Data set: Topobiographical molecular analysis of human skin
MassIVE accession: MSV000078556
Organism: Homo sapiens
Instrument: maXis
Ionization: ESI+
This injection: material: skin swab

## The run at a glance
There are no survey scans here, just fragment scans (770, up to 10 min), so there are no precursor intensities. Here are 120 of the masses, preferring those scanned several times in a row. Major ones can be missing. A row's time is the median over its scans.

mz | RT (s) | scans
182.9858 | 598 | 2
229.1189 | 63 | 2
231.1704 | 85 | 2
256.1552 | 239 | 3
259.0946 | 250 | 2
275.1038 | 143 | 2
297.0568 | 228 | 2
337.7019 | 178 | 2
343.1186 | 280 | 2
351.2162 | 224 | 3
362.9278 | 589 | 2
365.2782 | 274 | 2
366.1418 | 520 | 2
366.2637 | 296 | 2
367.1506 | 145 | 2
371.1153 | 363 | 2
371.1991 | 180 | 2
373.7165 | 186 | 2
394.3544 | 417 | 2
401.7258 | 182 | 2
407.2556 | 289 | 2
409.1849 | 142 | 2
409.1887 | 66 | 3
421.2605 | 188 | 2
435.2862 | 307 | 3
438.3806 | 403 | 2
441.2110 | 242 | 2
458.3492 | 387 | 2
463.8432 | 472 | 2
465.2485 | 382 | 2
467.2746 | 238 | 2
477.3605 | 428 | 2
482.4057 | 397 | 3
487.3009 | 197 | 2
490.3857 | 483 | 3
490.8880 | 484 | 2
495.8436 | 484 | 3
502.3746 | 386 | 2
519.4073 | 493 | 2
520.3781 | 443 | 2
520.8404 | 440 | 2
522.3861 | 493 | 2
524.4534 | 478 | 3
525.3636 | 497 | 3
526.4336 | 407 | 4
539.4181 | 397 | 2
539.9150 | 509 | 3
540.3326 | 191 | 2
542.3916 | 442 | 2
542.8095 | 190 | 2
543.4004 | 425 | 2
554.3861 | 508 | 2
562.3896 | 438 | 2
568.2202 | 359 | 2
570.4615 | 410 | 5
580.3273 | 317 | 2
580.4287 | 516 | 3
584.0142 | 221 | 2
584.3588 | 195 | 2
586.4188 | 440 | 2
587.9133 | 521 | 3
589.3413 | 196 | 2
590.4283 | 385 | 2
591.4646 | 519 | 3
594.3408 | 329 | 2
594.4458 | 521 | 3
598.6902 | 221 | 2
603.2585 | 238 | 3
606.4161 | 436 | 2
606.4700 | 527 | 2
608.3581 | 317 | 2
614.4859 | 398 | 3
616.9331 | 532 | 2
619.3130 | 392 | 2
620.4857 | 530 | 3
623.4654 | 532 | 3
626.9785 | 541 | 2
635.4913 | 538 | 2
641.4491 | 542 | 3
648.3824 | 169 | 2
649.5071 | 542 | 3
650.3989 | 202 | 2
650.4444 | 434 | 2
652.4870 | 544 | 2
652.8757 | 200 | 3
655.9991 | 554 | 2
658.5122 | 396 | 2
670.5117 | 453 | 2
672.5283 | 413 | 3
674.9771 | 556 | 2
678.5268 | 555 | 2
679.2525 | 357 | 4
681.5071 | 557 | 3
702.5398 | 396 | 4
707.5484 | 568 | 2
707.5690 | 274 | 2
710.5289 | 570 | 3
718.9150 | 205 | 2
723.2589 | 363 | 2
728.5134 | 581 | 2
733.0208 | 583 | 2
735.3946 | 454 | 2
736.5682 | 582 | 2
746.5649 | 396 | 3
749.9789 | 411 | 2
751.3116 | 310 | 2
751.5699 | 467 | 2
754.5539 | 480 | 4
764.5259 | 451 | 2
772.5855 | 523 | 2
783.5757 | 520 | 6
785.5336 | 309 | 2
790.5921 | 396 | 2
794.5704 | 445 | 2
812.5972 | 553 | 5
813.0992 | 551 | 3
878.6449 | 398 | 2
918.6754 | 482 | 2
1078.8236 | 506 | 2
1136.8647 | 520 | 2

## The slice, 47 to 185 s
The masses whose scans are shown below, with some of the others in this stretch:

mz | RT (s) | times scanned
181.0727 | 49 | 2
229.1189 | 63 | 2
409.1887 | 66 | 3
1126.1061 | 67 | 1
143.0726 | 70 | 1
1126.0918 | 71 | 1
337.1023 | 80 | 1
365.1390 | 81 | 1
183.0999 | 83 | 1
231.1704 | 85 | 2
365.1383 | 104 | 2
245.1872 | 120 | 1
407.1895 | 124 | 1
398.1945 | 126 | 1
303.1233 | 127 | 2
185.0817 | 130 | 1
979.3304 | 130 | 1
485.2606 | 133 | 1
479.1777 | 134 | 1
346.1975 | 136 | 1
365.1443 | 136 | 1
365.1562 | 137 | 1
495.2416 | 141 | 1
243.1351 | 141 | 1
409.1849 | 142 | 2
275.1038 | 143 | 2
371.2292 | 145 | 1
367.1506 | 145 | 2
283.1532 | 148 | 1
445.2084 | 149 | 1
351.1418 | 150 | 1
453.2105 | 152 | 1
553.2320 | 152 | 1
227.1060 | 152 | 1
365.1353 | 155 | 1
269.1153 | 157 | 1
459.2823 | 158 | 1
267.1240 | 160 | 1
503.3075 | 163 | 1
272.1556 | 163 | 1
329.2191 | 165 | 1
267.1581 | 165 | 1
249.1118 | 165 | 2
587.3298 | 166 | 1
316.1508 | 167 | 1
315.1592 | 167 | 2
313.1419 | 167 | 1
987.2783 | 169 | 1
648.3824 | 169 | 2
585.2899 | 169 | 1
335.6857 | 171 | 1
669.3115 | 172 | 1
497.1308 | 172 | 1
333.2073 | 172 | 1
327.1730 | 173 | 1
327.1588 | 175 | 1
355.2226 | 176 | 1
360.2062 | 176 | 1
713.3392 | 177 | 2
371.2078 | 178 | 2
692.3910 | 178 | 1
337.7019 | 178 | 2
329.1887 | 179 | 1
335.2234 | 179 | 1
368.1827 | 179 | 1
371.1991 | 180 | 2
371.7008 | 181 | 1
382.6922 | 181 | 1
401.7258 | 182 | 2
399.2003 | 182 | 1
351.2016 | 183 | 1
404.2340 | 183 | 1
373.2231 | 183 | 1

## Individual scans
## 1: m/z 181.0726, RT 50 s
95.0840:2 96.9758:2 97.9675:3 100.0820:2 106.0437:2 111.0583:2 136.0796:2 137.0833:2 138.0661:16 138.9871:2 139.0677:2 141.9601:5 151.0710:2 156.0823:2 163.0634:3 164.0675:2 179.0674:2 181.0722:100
[M+H]+ of C7H8N4O2; best candidate, uncertain: Theobromine, Cn1cnc2c1c(=O)[nH]c(=O)n2C.

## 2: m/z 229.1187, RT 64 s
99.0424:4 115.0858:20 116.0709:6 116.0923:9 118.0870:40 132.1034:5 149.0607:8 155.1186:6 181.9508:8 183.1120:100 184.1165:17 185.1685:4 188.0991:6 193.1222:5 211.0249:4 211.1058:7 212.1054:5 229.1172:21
C10H17N2O4+; most likely C10H16N2O4 as [M+H]+. No structure assigned. Class: Carboxylic acids and derivatives.
Possible structures for C10H16N2O4 [M+H]+ (probability):
- Pyroglutamylvaline, CC(C)C(NC(=O)C1CCC(=O)N1)C(=O)O: 0.44
- something else: 0.56
Peak formulas, by exact mass:
- m/z 229.1172 C10H17N2O4+ precursor
- m/z 211.1058 C10H15N2O3+
- m/z 183.1120 C9H15N2O2+
- m/z 155.1186 C8H15N2O+
- m/z 149.0607 C9H9O2+
- m/z 118.0870 C5H12NO2+
- m/z 116.0709 C5H10NO2+
- m/z 115.0858 C5H11N2O+
- m/z 99.0424 C5H7O2+

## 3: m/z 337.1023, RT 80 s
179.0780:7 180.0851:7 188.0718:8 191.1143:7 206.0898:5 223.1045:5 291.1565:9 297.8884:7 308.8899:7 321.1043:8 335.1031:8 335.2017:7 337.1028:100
Tentative composition C15H17N2O7+. A better scan would help confirm this.

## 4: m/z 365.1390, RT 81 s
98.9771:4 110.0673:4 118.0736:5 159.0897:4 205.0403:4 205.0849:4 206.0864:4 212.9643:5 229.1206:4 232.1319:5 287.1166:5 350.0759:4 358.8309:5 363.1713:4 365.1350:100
Tentative composition C20H22NaO5+. Another ion of the same compound would help confirm this.

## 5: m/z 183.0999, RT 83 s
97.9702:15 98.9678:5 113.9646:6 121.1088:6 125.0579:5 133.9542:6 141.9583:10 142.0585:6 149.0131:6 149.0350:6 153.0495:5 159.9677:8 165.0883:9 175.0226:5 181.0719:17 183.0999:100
Tentative composition C10H15O3+. A better scan would help confirm this.

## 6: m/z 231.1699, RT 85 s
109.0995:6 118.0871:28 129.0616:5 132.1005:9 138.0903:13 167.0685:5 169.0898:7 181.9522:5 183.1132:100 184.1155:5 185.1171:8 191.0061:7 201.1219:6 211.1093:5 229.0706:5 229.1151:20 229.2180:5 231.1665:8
Tentative composition C11H23N2O3+. A better scan would help confirm this.
Peak formulas, by exact mass:
- m/z 231.1665 C11H23N2O3+ precursor
- m/z 201.1219 C9H17N2O3+
- m/z 183.1132 C9H15N2O2+
- m/z 138.0903 C8H12NO+
- m/z 132.1005 C6H14NO2+
- m/z 118.0871 C5H12NO2+
- m/z 109.0995 C8H13+

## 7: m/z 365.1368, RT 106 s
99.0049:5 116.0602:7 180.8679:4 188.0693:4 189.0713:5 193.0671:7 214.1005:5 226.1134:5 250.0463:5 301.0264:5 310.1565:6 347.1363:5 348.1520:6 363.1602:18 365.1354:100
Tentative composition C20H22NaO5+. Another ion of the same compound would help confirm this.

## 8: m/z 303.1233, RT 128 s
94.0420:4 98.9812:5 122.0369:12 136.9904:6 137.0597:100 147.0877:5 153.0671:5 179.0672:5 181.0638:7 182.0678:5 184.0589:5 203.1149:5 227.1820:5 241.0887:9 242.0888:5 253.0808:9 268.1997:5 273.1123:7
Tentative composition C17H19O5+.
Possible structures for C17H18O5 [M+H]+ (probability):
- COc1ccc(CCC(=O)c2c(O)cc(C)cc2O)cc1O: 0.07
- 1,3-bis(4-hydroxy-3-methoxyphenyl)propan-2-one, COc1cc(CC(=O)Cc2ccc(O)c(OC)c2)ccc1O: 0.05
- something else: 0.88
Peak formulas, by exact mass:
- m/z 273.1123 C16H17O4+
- m/z 181.0638 C13H9O+
- m/z 179.0672 C10H11O3+
- m/z 153.0671 C12H9+
- m/z 137.0597 C8H9O2+

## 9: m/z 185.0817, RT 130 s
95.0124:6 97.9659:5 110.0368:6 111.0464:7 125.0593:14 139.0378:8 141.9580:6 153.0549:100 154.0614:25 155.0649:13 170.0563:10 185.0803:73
[M+H]+ of C9H12O4; best candidate, uncertain: 3,4,5-Trimethoxyphenol, COc1cc(O)cc(OC)c1OC.
Possible structures for C9H12O4 [M+H]+ (probability):
- 3,4,5-Trimethoxyphenol, COc1cc(O)cc(OC)c1OC: 0.51
- 2,3,5-trimethoxyphenol, COc1cc(O)c(OC)c(OC)c1: 0.06
- 2,4,5-trimethoxyphenol, COc1cc(OC)c(OC)cc1O: 0.06
- 2,4,6-Trimethoxyphenol, COc1cc(OC)c(O)c(OC)c1: 0.05
- something else: 0.32
Peak formulas, by exact mass:
- m/z 185.0803 C9H13O4+ precursor
- m/z 153.0549 C8H9O3+
- m/z 139.0378 C7H7O3+
- m/z 125.0593 C7H9O2+
- m/z 95.0124 C5H3O2+

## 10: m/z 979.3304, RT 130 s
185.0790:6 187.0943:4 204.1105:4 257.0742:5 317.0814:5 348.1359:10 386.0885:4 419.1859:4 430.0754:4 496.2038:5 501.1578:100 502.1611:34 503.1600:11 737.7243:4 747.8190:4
Tentative composition C40H60NaO26+. A better scan would help confirm this.
Peak formulas, by exact mass:
- m/z 257.0742 C13H14NaO4+

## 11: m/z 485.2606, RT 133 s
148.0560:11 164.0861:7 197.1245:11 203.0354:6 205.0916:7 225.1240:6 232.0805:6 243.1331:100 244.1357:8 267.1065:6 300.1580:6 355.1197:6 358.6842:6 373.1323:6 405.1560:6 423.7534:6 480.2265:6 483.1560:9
Tentative composition C22H37N4O8+. Another ion of the same compound would help confirm this.
Peak formulas, by exact mass:
- m/z 373.1323 C14H21N4O8+
- m/z 355.1197 C14H19N4O7+
- m/z 243.1331 C11H19N2O4+
- m/z 232.0805 C9H14NO6+
- m/z 205.0916 C6H13N4O4+
- m/z 197.1245 C5H17N4O4+

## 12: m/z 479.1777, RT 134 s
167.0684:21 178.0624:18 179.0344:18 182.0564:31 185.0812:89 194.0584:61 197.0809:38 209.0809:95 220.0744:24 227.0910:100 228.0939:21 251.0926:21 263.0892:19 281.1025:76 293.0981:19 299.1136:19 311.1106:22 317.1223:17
[M+H]+ of C20H30O13; probably Kelampayoside A, COc1cc(OC2OC(COC3OCC(O)(CO)C3O)C(O)C(O)C2O)cc(OC)c1OC or a near isomer. Class: Organooxygen compounds.
Possible structures for C20H30O13 [M+H]+ (probability):
- Kelampayoside A, COc1cc(OC2OC(COC3OCC(O)(CO)C3O)C(O)C(O)C2O)cc(OC)c1OC: 0.24
- COc1cc(OC2OC(COC3OCC(O)C(O)C3O)C(O)C(O)C2O)cc(OC)c1OC: 0.03
- something else: 0.73
Peak formulas, by exact mass:
- m/z 317.1223 C14H21O8+
- m/z 311.1106 C15H19O7+
- m/z 299.1136 C14H19O7+
- m/z 281.1025 C14H17O6+
- m/z 263.0892 C14H15O5+
- m/z 251.0926 C13H15O5+
- m/z 227.0910 C11H15O5+
- m/z 209.0809 C11H13O4+
- m/z 197.0809 C10H13O4+
- m/z 185.0812 C9H13O4+
- m/z 179.0344 C9H7O4+
- m/z 167.0684 C9H11O3+

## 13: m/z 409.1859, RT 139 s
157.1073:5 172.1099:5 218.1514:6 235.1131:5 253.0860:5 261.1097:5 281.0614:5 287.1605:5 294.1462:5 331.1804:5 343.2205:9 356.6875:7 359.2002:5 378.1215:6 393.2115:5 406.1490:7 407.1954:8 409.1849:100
Tentative composition C19H30NaO8+. Another ion of the same compound would help confirm this.

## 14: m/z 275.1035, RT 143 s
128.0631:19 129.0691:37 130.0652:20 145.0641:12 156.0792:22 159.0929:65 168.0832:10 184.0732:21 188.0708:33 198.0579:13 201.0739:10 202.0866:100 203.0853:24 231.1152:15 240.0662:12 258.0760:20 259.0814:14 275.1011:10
C14H15N2O4+; most likely C14H14N2O4 as [M+H]+. No structure assigned. A better scan would help confirm this.
Possible structures for C14H14N2O4 [M+H]+ (probability):
- CC1(C(=O)O)NC(C(=O)O)Cc2c1[nH]c1ccccc21: 0.12
- O=C(O)CC1NC(C(=O)O)Cc2c1[nH]c1ccccc21 (in silico): 0.09
- something else: 0.79
Peak formulas, by exact mass:
- m/z 275.1011 C14H15N2O4+ precursor
- m/z 258.0760 C14H12NO4+
- m/z 240.0662 C14H10NO3+
- m/z 202.0866 C12H12NO2+
- m/z 188.0708 C11H10NO2+
- m/z 156.0792 C11H10N+
- m/z 145.0641 C10H9O+
- m/z 130.0652 C9H8N+
- m/z 129.0691 C10H9+

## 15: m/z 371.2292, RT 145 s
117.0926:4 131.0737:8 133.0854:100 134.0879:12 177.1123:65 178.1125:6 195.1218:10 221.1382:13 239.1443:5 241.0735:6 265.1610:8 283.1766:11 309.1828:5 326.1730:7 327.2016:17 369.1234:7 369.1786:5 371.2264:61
Likely Octaethylene glycol, OCCOCCOCCOCCOCCOCCOCCOCCO (C16H34O9, [M+H]+). Class: Organooxygen compounds.
Possible structures for C16H34O9 [M+H]+ (probability):
- Octaethylene glycol, OCCOCCOCCOCCOCCOCCOCCOCCO: 0.81
- something else: 0.19
Peak formulas, by exact mass:
- m/z 371.2264 C16H35O9+ precursor
- m/z 327.2016 C14H31O8+
- m/z 283.1766 C12H27O7+
- m/z 265.1610 C12H25O6+
- m/z 221.1382 C10H21O5+
- m/z 195.1218 C8H19O5+
- m/z 177.1123 C8H17O4+
- m/z 133.0854 C6H13O3+

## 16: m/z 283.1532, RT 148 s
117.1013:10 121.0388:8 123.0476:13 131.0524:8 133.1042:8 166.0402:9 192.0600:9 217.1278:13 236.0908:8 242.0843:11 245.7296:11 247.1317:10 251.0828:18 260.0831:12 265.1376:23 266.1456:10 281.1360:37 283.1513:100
Tentative composition C15H23O5+. A better scan would help confirm this.

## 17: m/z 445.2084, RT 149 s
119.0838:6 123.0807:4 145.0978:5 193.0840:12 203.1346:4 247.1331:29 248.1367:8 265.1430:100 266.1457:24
Tentatively dihydrophaseic acid 4-O-glucoside, CC(C=CC1(O)C2(C)COC1(C)CC(OC1OC(CO)C(O)C(O)C1O)C2)=CC(=O)O or a related isomer (C21H32O10, [M+H]+).
Peak formulas, by exact mass:
- m/z 265.1430 C15H21O4+
- m/z 247.1331 C15H19O3+
- m/z 193.0840 C11H13O3+
- m/z 123.0807 C8H11O+
- m/z 119.0838 C9H11+

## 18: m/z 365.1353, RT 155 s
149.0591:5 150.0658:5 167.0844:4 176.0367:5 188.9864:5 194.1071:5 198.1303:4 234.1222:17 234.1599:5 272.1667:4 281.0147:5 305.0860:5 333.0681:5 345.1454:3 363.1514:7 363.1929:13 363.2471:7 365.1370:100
Ion formula C20H22NaO5+; adduct and structure open. Another ion of the same compound would help confirm this.

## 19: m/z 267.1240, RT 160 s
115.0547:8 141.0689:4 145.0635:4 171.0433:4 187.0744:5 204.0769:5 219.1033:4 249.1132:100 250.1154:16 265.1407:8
Tentative composition C14H19O5+. A better scan would help confirm this.
Peak formulas, by exact mass:
- m/z 249.1132 C14H17O4+
- m/z 187.0744 C12H11O2+
- m/z 171.0433 C11H7O2+
- m/z 145.0635 C10H9O+
- m/z 141.0689 C11H9+
- m/z 115.0547 C9H7+

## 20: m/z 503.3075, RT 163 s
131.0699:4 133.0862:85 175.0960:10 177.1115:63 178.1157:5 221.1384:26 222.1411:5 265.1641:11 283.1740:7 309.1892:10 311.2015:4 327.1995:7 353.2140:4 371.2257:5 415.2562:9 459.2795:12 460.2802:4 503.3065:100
Likely undecaethylene glycol, OCCOCCOCCOCCOCCOCCOCCOCCOCCOCCOCCO (C22H46O12, [M+H]+). Class: Organooxygen compounds.
Possible structures for C22H46O12 [M+H]+ (probability):
- undecaethylene glycol, OCCOCCOCCOCCOCCOCCOCCOCCOCCOCCOCCO: 0.87
- something else: 0.13
Peak formulas, by exact mass:
- m/z 503.3065 C22H47O12+ precursor
- m/z 459.2795 C20H43O11+
- m/z 415.2562 C18H39O10+
- m/z 371.2257 C16H35O9+
- m/z 353.2140 C16H33O8+
- m/z 327.1995 C14H31O8+
- m/z 311.2015 C14H31O7+
- m/z 309.1892 C14H29O7+
- m/z 283.1740 C12H27O7+
- m/z 265.1641 C12H25O6+
- m/z 221.1384 C10H21O5+
- m/z 177.1115 C8H17O4+
- m/z 175.0960 C8H15O4+
- m/z 133.0862 C6H13O3+
- m/z 131.0699 C6H11O3+

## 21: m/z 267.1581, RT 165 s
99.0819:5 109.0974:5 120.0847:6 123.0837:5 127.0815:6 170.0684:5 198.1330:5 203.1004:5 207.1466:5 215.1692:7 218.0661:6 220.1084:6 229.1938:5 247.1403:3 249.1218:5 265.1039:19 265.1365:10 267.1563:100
Tentative composition C15H23O4+. A better scan would help confirm this.

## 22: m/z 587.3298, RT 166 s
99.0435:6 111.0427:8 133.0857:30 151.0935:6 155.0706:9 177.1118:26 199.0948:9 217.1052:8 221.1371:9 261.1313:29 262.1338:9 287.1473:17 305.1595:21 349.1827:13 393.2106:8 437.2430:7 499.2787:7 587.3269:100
Tentative composition C26H51O14+. A better scan would help confirm this.
Peak formulas, by exact mass:
- m/z 587.3269 C26H51O14+ precursor
- m/z 393.2106 C18H33O9+
- m/z 349.1827 C16H29O8+
- m/z 305.1595 C14H25O7+
- m/z 287.1473 C14H23O6+
- m/z 261.1313 C12H21O6+
- m/z 221.1371 C10H21O5+
- m/z 217.1052 C10H17O5+
- m/z 199.0948 C10H15O4+
- m/z 177.1118 C8H17O4+
- m/z 155.0706 C8H11O3+
- m/z 133.0857 C6H13O3+
- m/z 111.0427 C6H7O2+
- m/z 99.0435 C5H7O2+

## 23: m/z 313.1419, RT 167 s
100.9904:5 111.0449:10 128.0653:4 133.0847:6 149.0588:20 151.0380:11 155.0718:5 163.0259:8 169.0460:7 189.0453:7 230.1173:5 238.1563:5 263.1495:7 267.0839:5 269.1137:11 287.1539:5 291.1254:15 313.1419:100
Tentative composition C19H21O4+. A better scan would help confirm this.

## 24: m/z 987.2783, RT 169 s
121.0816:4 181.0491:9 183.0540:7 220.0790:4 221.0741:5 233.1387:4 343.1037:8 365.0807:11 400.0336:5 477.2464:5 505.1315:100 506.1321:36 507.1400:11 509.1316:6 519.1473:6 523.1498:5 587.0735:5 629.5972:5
Tentative composition C44H52NaO24+. Another ion of the same compound would help confirm this.
Peak formulas, by exact mass:
- m/z 233.1387 C11H21O5+
- m/z 181.0491 C9H9O4+

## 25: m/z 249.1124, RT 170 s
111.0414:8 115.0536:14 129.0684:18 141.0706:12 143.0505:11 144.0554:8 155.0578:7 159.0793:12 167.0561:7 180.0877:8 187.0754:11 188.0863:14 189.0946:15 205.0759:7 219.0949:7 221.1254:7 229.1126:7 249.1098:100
Tentative composition C14H17O4+.

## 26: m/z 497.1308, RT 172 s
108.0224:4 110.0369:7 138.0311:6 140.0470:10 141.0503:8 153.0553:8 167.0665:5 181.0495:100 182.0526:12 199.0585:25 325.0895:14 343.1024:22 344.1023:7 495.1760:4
Tentatively COc1cc(C(=O)OCC2OC(Oc3cc(C(=O)O)ccc3O)C(O)C(O)C2O)cc(OC)c1O or a related isomer (C22H24O13, [M+H]+). A better scan would help confirm this.
Peak formulas, by exact mass:
- m/z 343.1024 C15H19O9+
- m/z 325.0895 C15H17O8+
- m/z 199.0585 C9H11O5+
- m/z 181.0495 C9H9O4+
- m/z 153.0553 C8H9O3+

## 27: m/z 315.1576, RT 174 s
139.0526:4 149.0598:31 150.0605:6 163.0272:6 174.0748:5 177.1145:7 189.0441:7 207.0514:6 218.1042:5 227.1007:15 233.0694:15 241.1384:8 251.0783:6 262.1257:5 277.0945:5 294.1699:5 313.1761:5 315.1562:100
Tentative composition C19H23O4+. A better scan would help confirm this.

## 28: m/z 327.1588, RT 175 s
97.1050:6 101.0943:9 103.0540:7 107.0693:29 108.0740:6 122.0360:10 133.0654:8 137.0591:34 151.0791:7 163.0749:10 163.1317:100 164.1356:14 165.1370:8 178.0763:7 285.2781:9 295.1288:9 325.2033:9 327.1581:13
Ion formula C20H23O4+; adduct and structure open.

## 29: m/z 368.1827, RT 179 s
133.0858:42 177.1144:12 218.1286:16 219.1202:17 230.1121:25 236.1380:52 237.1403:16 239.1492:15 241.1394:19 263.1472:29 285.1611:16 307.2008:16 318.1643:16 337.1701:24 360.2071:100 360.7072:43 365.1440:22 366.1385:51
Ion formula C17H26N3O6+; adduct and structure open. A better scan would help confirm this.

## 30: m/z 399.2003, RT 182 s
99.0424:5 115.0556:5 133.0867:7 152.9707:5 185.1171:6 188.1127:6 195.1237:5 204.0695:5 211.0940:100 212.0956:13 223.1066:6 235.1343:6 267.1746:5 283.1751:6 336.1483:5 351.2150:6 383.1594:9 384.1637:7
Tentative composition C18H32NaO8+. Another ion of the same compound would help confirm this.
Peak formulas, by exact mass:
- m/z 283.1751 C12H27O7+
- m/z 195.1237 C8H19O5+
- m/z 185.1171 C10H17O3+
- m/z 133.0867 C6H13O3+

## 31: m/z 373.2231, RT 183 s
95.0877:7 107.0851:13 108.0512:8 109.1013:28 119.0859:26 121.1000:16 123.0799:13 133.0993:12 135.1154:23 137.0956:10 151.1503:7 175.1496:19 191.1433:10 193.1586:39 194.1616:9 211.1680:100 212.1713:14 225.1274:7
Tentatively CC1=C(CCC(C)OC2OC(CO)C(O)C(O)C2O)C(C)(C)CC(=O)C1 or a related isomer (C19H32O7, [M+H]+).
Peak formulas, by exact mass:
- m/z 225.1274 C16H17O+
- m/z 211.1680 C13H23O2+
- m/z 193.1586 C13H21O+
- m/z 191.1433 C13H19O+
- m/z 137.0956 C9H13O+
- m/z 135.1154 C10H15+
- m/z 133.0993 C10H13+
- m/z 123.0799 C8H11O+
- m/z 121.1000 C9H13+
- m/z 119.0859 C9H11+
- m/z 109.1013 C8H13+
- m/z 107.0851 C8H11+

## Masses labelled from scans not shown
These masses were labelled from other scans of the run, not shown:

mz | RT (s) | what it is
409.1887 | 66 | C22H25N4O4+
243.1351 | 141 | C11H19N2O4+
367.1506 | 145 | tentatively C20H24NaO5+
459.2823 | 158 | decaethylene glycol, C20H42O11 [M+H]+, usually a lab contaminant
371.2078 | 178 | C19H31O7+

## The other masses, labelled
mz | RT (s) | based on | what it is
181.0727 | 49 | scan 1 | tentatively Theobromine, C7H8N4O2 [M+H]+
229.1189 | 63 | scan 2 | probably C10H16N2O4 [M+H]+
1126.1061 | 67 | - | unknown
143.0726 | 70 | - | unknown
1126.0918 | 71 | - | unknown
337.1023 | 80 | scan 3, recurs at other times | tentatively C15H17N2O7+ (perhaps background, or a peak's tail)
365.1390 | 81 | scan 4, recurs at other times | tentatively C20H22NaO5+ (perhaps background, or a peak's tail)
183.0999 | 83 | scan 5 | tentatively C10H15O3+
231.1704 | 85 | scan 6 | tentatively C11H23N2O3+
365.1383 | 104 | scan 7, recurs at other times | tentatively C20H22NaO5+ (perhaps background, or a peak's tail)
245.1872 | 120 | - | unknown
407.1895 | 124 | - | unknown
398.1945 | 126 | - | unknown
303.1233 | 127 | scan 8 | tentatively C17H19O5+
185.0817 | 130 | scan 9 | tentatively 3,4,5-Trimethoxyphenol, C9H12O4 [M+H]+
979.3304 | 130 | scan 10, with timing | probably [2M+Na]+ of the molecule that gives 479.1777 (likely Kelampayoside A or an isomer)
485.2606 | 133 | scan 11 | tentatively C22H37N4O8+
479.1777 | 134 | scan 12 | likely Kelampayoside A or an isomer, C20H30O13 [M+H]+
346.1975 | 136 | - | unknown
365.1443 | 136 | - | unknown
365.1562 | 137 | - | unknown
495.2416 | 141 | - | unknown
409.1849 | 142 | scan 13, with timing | tentatively C19H30NaO8+, though it may just be [M+K]+ of the molecule that gives 371.2292 (likely Octaethylene glycol), usually a lab contaminant
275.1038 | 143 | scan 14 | probably C14H14N2O4 [M+H]+
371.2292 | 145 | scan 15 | likely Octaethylene glycol, C16H34O9 [M+H]+, usually a lab contaminant
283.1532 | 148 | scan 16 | tentatively C15H23O5+
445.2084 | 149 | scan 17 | tentatively dihydrophaseic acid 4-O-glucoside or an isomer, C21H32O10 [M+H]+
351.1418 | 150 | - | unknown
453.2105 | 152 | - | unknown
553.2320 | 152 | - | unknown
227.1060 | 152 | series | probably a PEG-type polymer or detergent, in a series 44.026 Da apart in neutral mass
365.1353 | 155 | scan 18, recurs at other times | probably C20H22NaO5+ (perhaps background, or a peak's tail)
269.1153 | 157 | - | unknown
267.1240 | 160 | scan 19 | tentatively C14H19O5+
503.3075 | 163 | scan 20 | likely undecaethylene glycol, C22H46O12 [M+H]+, usually a lab contaminant
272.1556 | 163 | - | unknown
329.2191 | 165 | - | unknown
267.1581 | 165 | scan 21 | tentatively C15H23O4+
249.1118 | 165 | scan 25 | tentatively C14H17O4+
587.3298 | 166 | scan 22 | tentatively C26H51O14+
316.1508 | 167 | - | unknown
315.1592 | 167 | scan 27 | tentatively C19H23O4+, in a PEG-type series, so probably a contaminant
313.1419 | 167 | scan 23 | tentatively C19H21O4+
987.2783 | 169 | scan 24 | tentatively C44H52NaO24+
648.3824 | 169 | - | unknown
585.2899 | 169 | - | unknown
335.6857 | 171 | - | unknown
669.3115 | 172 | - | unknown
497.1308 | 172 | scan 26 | tentatively COc1cc(C(=O)OCC2OC(Oc3cc(C(=O)O)ccc3O)C(O)C(O)C2O)cc(OC)c1O or an isomer, C22H24O13 [M+H]+
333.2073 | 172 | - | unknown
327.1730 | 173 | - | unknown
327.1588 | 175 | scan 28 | probably C20H23O4+
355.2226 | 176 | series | probably a PEG-type polymer or detergent, in a series 44.026 Da apart in neutral mass
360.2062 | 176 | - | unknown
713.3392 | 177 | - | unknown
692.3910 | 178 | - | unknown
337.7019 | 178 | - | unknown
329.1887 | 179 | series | probably a PEG-type polymer or detergent, in a series 44.026 Da apart in neutral mass
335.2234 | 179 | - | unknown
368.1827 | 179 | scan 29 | probably C17H26N3O6+
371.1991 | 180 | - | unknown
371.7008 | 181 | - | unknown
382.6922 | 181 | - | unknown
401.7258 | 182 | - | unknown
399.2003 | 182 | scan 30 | tentatively C18H32NaO8+
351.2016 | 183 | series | probably a PEG-type polymer or detergent, in a series 44.026 Da apart in neutral mass
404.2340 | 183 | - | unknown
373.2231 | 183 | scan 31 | tentatively CC1=C(CCC(C)OC2OC(CO)C(O)C(O)C2O)C(C)(C)CC(=O)C1 or an isomer, C19H32O7 [M+H]+

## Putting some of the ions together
- At 134 s, 2 masses probably come from one molecule, likely Kelampayoside A or an isomer (C20H30O13): 479.1777 [M+H]+ and 979.3304 [2M+Na]+.